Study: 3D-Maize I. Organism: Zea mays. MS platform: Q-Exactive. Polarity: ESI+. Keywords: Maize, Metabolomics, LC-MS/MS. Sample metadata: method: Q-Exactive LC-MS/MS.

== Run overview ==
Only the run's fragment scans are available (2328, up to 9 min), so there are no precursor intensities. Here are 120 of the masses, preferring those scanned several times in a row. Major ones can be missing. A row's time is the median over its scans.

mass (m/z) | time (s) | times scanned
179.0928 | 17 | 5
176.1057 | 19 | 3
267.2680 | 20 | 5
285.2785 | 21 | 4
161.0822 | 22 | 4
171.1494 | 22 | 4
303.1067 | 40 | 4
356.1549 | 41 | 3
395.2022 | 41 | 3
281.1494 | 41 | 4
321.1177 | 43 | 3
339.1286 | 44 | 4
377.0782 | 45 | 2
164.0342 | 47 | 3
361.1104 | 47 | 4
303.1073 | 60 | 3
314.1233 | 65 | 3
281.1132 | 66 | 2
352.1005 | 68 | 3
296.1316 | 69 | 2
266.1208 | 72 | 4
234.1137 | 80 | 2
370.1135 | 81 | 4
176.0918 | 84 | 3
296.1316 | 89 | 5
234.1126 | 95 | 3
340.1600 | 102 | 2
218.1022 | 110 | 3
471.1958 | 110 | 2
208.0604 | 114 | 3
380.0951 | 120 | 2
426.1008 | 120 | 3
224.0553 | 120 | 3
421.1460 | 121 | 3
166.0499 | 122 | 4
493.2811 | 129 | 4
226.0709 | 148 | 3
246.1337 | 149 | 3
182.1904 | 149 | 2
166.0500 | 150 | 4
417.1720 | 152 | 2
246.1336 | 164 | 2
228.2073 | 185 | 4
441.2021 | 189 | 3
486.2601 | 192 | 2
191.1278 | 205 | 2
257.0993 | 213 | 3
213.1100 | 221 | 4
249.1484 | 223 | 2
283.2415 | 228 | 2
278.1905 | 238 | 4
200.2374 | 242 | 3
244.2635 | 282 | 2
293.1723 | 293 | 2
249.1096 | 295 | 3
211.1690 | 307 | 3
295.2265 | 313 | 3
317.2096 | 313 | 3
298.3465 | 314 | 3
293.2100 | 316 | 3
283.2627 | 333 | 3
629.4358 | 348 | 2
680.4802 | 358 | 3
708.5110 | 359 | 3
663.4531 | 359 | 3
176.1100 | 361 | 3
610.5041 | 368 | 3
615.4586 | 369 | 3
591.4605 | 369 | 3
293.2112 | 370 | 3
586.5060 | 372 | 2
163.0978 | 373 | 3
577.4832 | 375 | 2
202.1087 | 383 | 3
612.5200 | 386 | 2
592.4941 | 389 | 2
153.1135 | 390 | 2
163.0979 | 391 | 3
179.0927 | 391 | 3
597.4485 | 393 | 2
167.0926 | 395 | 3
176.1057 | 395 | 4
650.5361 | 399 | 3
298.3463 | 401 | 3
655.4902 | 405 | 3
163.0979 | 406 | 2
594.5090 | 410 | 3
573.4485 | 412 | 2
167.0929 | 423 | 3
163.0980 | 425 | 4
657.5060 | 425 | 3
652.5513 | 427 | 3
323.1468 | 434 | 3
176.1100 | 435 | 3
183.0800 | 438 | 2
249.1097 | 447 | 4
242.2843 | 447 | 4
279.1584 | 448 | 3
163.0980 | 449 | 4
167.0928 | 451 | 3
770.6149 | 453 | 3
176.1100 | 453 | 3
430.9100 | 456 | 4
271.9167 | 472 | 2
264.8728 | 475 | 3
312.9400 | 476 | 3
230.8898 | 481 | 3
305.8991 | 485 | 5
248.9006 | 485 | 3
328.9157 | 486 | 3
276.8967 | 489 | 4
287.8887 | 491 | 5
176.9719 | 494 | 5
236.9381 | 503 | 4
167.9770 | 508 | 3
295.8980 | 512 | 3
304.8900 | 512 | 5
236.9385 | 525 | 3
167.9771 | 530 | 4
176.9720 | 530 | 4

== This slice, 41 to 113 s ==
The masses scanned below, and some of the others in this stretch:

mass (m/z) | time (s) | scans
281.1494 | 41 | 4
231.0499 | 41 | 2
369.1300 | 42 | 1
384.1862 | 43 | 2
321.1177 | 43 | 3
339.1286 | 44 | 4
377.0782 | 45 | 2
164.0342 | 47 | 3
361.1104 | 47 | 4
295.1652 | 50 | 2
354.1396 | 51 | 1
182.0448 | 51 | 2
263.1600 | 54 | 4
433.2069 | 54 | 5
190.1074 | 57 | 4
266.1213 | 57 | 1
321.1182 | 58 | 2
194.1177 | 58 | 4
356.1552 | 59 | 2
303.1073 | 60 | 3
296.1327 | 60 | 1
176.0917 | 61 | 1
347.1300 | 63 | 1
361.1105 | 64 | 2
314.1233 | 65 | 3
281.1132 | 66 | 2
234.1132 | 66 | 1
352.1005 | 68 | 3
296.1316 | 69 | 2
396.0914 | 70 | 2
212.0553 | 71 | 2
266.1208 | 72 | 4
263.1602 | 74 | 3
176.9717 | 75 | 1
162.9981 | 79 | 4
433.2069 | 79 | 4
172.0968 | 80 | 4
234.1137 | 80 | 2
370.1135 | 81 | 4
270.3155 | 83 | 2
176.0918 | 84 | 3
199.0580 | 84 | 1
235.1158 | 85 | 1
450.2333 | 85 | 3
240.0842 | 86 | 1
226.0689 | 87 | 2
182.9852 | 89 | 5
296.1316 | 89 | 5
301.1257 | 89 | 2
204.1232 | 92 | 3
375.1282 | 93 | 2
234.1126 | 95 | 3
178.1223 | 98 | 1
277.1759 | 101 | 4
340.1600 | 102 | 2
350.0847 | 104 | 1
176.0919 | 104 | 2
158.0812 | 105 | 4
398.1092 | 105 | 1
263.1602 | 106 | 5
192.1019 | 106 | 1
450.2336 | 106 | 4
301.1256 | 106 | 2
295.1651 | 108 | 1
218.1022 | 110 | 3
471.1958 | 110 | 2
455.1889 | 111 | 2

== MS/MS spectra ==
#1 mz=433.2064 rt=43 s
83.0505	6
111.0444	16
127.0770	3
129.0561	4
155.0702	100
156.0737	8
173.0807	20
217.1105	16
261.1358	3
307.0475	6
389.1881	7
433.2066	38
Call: Tentatively Lactone G (AA-DEG), O=C1CCCCC(=O)OCCOCCO1 (C10H16O5, [2M+H]+). This ion alone may not settle the call.
Peak assignments: m/z 433.2066 precursor; m/z 173.0807 C8H13O4+; m/z 155.0702 C8H11O3+; m/z 111.0444 C6H7O2+

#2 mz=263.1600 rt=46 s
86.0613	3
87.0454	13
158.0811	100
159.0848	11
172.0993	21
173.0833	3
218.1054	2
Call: Tentative composition C11H23N2O5+.
Peak assignments: m/z 172.0993 C11H12N2+•; m/z 158.0811 C7H12NO3+
Ranked candidates: NCCOCCOCCNC(=O)CCCC(=O)O as [M+H]+, p=6%; 2-(butanoylamino)-5-ethoxy-5-oxopentanoic acid, CCCC(=O)NC(CCC(=O)OCC)C(=O)O as [M+NH4]+, p=6%; something else, p=88%

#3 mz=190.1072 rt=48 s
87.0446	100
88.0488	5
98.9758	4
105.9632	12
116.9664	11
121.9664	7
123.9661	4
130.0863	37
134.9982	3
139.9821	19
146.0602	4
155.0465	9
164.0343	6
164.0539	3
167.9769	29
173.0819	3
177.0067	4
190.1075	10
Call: The ion is C8H16NO4+. Class: Carboxylic acids and derivatives. A better scan would help confirm this.
Peak assignments: m/z 190.1075 precursor; m/z 130.0863 C6H12NO2+ (loss of C2H4O2); m/z 87.0446 C4H7O2+

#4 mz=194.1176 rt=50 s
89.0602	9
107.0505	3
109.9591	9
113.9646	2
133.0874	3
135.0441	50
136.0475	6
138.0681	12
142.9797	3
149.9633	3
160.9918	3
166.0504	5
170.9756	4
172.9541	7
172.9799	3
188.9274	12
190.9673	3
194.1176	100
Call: The ion is C11H16NO2+.
Peak assignments: m/z 194.1176 precursor; m/z 138.0681 C8H10O2+•; m/z 135.0441 C8H7O2+ (loss of C3H9N)

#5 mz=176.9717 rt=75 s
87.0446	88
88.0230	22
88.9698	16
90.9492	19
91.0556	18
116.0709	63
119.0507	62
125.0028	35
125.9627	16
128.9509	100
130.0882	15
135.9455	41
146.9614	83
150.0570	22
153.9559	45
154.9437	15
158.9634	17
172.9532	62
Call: Precursor loses CH2O to 146.9614.

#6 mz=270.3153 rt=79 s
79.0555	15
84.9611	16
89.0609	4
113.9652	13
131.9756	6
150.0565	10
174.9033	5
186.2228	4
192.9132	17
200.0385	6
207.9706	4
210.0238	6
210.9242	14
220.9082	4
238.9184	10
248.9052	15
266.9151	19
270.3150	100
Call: Tentative composition C18H40N+.

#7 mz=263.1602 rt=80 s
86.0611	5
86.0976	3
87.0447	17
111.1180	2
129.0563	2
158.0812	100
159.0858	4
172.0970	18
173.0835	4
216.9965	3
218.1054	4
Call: Tentative composition C11H23N2O5+.
Peak assignments: m/z 172.0970 C8H14NO3+ (loss of C3H9NO2); m/z 158.0812 C7H12NO3+; m/z 87.0447 C4H7O2+; m/z 86.0611 C4H8NO+
Ranked candidates: NCCOCCOCCNC(=O)CCCC(=O)O as [M+H]+, p=6%; 2-(butanoylamino)-5-ethoxy-5-oxopentanoic acid, CCCC(=O)NC(CCC(=O)OCC)C(=O)O as [M+NH4]+, p=6%; something else, p=88%

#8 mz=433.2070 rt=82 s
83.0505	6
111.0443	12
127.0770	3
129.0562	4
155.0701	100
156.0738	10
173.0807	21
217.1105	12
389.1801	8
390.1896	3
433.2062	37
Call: Tentatively 1,4,7,14,17,20-hexaoxacyclohexacosane-8,13,21,26-tetrone, O=C1CCCCC(=O)OCCOCCOC(=O)CCCCC(=O)OCCOCCO1 (C20H32O10, [M+H]+). Class: Carboxylic acids and derivatives.
Peak assignments: m/z 433.2062 precursor; m/z 389.1801 C18H29O9+ (loss of C2H4O); m/z 173.0807 C8H13O4+; m/z 155.0701 C8H11O3+; m/z 111.0443 C6H7O2+
Ranked candidates for C20H32O10 [M+H]+: 1,4,7,14,17,20-hexaoxacyclohexacosane-8,13,21,26-tetrone, O=C1CCCCC(=O)OCCOCCOC(=O)CCCCC(=O)OCCOCCO1, p=67%; something else, p=33%

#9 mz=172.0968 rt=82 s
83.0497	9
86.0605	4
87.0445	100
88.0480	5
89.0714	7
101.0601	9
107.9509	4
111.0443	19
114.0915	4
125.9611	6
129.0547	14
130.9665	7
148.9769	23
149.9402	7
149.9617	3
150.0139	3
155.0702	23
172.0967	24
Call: Tentative composition C8H14NO3+.
Peak assignments: m/z 172.0967 precursor; m/z 155.0702 C8H11O3+ (loss of NH3); m/z 129.0547 C6H9O3+ (loss of C2H5N); m/z 114.0915 C6H12NO+ (loss of C2H2O2); m/z 111.0443 C6H7O2+ (loss of C2H7NO); m/z 101.0601 C5H9O2+ (loss of C3H5NO); m/z 87.0445 C4H7O2+ (loss of C4H7NO); m/z 83.0497 C5H7O+ (loss of C3H7NO2)

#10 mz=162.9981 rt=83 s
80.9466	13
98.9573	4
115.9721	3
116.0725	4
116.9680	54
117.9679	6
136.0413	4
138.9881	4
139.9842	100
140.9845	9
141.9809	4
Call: Likely inorganic or metal-containing ion.

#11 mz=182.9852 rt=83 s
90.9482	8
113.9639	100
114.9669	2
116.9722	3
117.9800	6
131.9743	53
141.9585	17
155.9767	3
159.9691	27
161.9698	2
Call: Likely inorganic or metal-containing ion.

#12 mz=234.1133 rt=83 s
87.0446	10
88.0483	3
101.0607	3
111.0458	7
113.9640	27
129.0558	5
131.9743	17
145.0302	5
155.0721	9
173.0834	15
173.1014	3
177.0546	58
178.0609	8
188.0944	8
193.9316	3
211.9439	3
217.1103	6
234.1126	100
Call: C13H16NO3+; most likely C13H15NO3 as [M+H]+. No structure assigned.
Peak assignments: m/z 234.1126 precursor; m/z 217.1103 C13H15NO2+•; m/z 177.0546 C10H9O3+ (loss of C3H7N); m/z 173.0834 C11H11NO+•; m/z 129.0558 C6H9O3+; m/z 101.0607 C5H9O2+; m/z 87.0446 C4H7O2+

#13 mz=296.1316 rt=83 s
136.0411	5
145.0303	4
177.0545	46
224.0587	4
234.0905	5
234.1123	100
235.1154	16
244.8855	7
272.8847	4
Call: Formula candidates: C15H22NO3S+, score 0.67. If right, neutral C15H21NO3S, [M+H]+. Assuming C15H22NO3S+: peaks explained: 234.1123 C13H16NO3+, 177.0545 C10H9O3+.

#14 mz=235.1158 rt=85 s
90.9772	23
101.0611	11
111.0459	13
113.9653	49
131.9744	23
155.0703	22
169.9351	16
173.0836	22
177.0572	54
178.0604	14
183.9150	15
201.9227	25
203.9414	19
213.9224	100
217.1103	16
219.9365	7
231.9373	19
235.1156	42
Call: Tentative composition C13H16NO3+. What was isolated is the M+1 isotope of that ion.

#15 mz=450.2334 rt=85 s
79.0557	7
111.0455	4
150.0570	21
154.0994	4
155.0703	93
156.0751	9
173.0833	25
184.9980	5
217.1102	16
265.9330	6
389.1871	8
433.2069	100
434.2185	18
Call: Tentative composition C20H36NO10+. Class: Carboxylic acids and derivatives.
Peak assignments: m/z 433.2069 C20H33O10+ (loss of NH3); m/z 217.1102 C13H15NO2+•; m/z 173.0833 C11H11NO+•; m/z 155.0703 C8H11O3+

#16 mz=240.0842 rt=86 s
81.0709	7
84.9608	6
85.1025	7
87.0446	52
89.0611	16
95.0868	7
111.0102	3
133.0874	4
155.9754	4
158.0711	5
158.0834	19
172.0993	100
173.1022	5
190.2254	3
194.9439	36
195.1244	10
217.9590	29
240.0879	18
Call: The ion is C9H15NNaO5+. This ion alone may not settle the call. Some main peaks are unassigned, so the spectrum may be mixed.

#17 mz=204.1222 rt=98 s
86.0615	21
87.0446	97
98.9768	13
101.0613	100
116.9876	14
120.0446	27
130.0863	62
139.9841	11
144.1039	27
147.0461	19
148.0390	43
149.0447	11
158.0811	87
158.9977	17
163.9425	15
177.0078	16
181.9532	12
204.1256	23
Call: The ion is C9H18NO4+. A better scan would help confirm this.

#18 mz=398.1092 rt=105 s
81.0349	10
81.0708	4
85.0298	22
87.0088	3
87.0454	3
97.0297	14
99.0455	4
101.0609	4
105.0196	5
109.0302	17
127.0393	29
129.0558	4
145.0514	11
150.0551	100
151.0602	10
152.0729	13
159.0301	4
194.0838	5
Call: By mass alone: 145.0514 C7H5N4+, 127.0393 C6H7O3+.

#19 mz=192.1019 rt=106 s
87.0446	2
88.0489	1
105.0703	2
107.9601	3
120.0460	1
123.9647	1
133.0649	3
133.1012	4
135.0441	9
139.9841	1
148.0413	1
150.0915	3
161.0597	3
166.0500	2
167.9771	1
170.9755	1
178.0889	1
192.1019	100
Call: The ion is C11H14NO2+. A better scan would help confirm this.
Peak assignments: m/z 192.1019 precursor; m/z 161.0597 C10H9O2+ (loss of CH5N); m/z 150.0915 C9H12NO+ (loss of C2H2O); m/z 135.0441 C8H7O2+ (loss of C3H7N); m/z 133.1012 C10H13+ (loss of CHNO2); m/z 133.0649 C9H9O+ (loss of C2H5NO); m/z 105.0703 C8H9+ (loss of C3H5NO2); m/z 87.0446 C4H7O2+

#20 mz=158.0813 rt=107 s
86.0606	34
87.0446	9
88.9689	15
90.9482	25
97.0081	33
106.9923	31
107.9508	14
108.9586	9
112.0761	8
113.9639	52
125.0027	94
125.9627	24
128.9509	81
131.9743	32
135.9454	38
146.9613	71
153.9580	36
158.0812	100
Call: The ion is C7H12NO3+. This ion alone may not settle the call. Some main peaks are unassigned, so the spectrum may be mixed.

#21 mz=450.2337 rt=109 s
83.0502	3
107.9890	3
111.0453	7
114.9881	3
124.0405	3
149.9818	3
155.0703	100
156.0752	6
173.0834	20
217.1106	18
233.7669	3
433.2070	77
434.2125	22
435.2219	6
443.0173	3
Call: Likely 1,4,7,14,17,20-hexaoxacyclohexacosane-8,13,21,26-tetrone, O=C1CCCCC(=O)OCCOCCOC(=O)CCCCC(=O)OCCOCCO1 (C20H32O10, [M+NH4]+). Class: Carboxylic acids and derivatives.
Peak assignments: m/z 433.2070 C20H33O10+ (loss of NH3); m/z 217.1106 C13H15NO2+•; m/z 173.0834 C11H11NO+•; m/z 155.0703 C8H11O3+; m/z 111.0453 C6H7O2+
Ranked candidates for C20H32O10 [M+NH4]+: 1,4,7,14,17,20-hexaoxacyclohexacosane-8,13,21,26-tetrone, O=C1CCCCC(=O)OCCOCCOC(=O)CCCCC(=O)OCCOCCO1, p=72%; something else, p=28%

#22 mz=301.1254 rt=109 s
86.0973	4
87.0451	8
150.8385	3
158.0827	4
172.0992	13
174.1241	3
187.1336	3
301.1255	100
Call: By mass alone: 174.1241 C7H16N3O2+, 86.0973 C5H12N+. Possible markers: 86.0973 (leucine or isoleucine immonium).

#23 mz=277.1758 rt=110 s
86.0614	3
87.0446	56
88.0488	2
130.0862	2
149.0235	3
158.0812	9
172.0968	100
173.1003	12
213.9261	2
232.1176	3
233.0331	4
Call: Tentative composition C12H25N2O5+.
Peak assignments: m/z 172.0968 C8H14NO3+; m/z 158.0812 C7H12NO3+; m/z 87.0446 C4H7O2+

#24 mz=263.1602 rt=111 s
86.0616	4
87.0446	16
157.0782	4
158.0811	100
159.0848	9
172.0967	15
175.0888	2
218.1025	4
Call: Tentative composition C11H23N2O5+.
Peak assignments: m/z 172.0967 C8H14NO3+ (loss of C3H9NO2); m/z 158.0811 C7H12NO3+; m/z 87.0446 C4H7O2+
Ranked candidates: NCCOCCOCCNC(=O)CCCC(=O)O as [M+H]+, p=6%; 2-(butanoylamino)-5-ethoxy-5-oxopentanoic acid, CCCC(=O)NC(CCC(=O)OCC)C(=O)O as [M+NH4]+, p=6%; something else, p=88%

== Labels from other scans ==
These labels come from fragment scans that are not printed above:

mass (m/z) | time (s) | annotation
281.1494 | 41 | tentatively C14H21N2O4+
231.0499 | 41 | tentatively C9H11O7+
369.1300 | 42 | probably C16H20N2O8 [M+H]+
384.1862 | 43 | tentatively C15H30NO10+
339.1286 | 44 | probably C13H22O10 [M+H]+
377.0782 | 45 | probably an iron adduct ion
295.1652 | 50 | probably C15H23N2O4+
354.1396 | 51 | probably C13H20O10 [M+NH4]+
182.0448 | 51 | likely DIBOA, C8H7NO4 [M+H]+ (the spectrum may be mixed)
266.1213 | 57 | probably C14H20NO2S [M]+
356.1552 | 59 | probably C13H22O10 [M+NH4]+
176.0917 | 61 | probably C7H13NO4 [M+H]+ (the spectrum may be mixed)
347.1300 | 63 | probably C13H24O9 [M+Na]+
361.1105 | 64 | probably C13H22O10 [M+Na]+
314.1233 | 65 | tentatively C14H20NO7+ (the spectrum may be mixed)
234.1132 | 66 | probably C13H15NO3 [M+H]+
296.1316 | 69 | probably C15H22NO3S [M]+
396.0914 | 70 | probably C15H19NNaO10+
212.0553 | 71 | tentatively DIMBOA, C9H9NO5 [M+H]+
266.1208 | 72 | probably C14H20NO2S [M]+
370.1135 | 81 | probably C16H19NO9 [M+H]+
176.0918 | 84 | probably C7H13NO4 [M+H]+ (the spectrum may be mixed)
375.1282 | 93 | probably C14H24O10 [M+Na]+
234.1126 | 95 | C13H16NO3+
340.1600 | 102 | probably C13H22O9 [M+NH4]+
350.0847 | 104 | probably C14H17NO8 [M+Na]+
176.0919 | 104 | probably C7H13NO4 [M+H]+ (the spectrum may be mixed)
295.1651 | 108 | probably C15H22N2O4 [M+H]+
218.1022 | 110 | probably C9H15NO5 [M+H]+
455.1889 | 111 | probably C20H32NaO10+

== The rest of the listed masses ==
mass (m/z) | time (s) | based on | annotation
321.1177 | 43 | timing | probably [M+H-H2O]+ of the molecule that gives 339.1286 (C13H22O10)
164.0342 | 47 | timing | probably [M+H-H2O]+ of the molecule that gives 182.0448 (likely DIBOA)
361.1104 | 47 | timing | probably [M+Na]+ of the molecule that gives 339.1286 (C13H22O10)
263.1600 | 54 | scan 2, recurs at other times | tentatively C11H23N2O5+ (perhaps background, or a peak's tail)
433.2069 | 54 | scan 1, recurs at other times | tentatively Lactone G (AA-DEG), C10H16O5 [2M+H]+, usually a lab contaminant (perhaps background, or a peak's tail)
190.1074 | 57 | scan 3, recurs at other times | probably C8H16NO4+ (perhaps background, or a peak's tail)
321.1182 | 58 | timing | probably [M+H-H2O]+ of the molecule that gives 356.1552 (C13H22O10)
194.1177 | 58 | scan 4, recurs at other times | C11H16NO2+ (perhaps background, or a peak's tail)
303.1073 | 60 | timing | probably [M+H-2H2O]+ of the molecule that gives 356.1552 (C13H22O10)
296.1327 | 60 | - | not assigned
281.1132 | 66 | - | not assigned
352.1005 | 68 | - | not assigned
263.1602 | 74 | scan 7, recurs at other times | tentatively C11H23N2O5+ (perhaps background, or a peak's tail)
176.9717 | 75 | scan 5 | not assigned
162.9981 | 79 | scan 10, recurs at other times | probably an inorganic or metal-containing ion (perhaps background, or a peak's tail)
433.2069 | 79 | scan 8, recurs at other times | tentatively 1,4,7,14,17,20-hexaoxacyclohexacosane-8,13,21,26-tetrone, C20H32O10 [M+H]+, usually a lab contaminant (perhaps background, or a peak's tail)
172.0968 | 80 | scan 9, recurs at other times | tentatively C8H14NO3+ (perhaps background, or a peak's tail)
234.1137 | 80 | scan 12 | probably C13H15NO3 [M+H]+
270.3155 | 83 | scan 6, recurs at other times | tentatively C18H40N+ (perhaps background, or a peak's tail)
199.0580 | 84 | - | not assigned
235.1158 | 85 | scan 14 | perhaps an isotope peak of C13H16NO3+
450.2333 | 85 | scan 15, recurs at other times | tentatively C20H36NO10+ (perhaps background, or a peak's tail)
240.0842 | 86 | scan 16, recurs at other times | probably C9H15NNaO5+ (the spectrum may be mixed) (perhaps background, or a peak's tail)
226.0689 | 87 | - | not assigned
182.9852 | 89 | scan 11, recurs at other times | probably an inorganic or metal-containing ion (perhaps background, or a peak's tail)
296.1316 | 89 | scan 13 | not assigned
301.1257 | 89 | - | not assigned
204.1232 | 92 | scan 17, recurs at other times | probably C9H18NO4+ (perhaps background, or a peak's tail)
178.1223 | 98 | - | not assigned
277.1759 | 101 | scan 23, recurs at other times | tentatively C12H25N2O5+ (perhaps background, or a peak's tail)
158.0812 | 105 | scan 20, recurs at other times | probably C7H12NO3+ (the spectrum may be mixed) (perhaps background, or a peak's tail)
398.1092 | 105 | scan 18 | not assigned
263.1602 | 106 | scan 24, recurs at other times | tentatively C11H23N2O5+ (perhaps background, or a peak's tail)
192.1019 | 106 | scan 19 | probably C11H14NO2+
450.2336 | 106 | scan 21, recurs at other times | likely 1,4,7,14,17,20-hexaoxacyclohexacosane-8,13,21,26-tetrone, C20H32O10 [M+NH4]+, usually a lab contaminant (perhaps background, or a peak's tail)
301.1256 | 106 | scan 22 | not assigned
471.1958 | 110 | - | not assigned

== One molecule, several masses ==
- At 44 s, 3 masses probably come from one molecule, C13H22O10: 339.1286 [M+H]+, 361.1104 [M+Na]+ and 321.1177 [M+H-H2O]+.
- At 51 s, 2 masses probably come from one molecule, likely DIBOA (C8H7NO4): 182.0448 [M+H]+ and 164.0342 [M+H-H2O]+.
- At 59 s, 3 masses probably come from one molecule, C13H22O10: 356.1552 [M+NH4]+, 321.1182 [M+H-H2O]+ and 303.1073 [M+H-2H2O]+.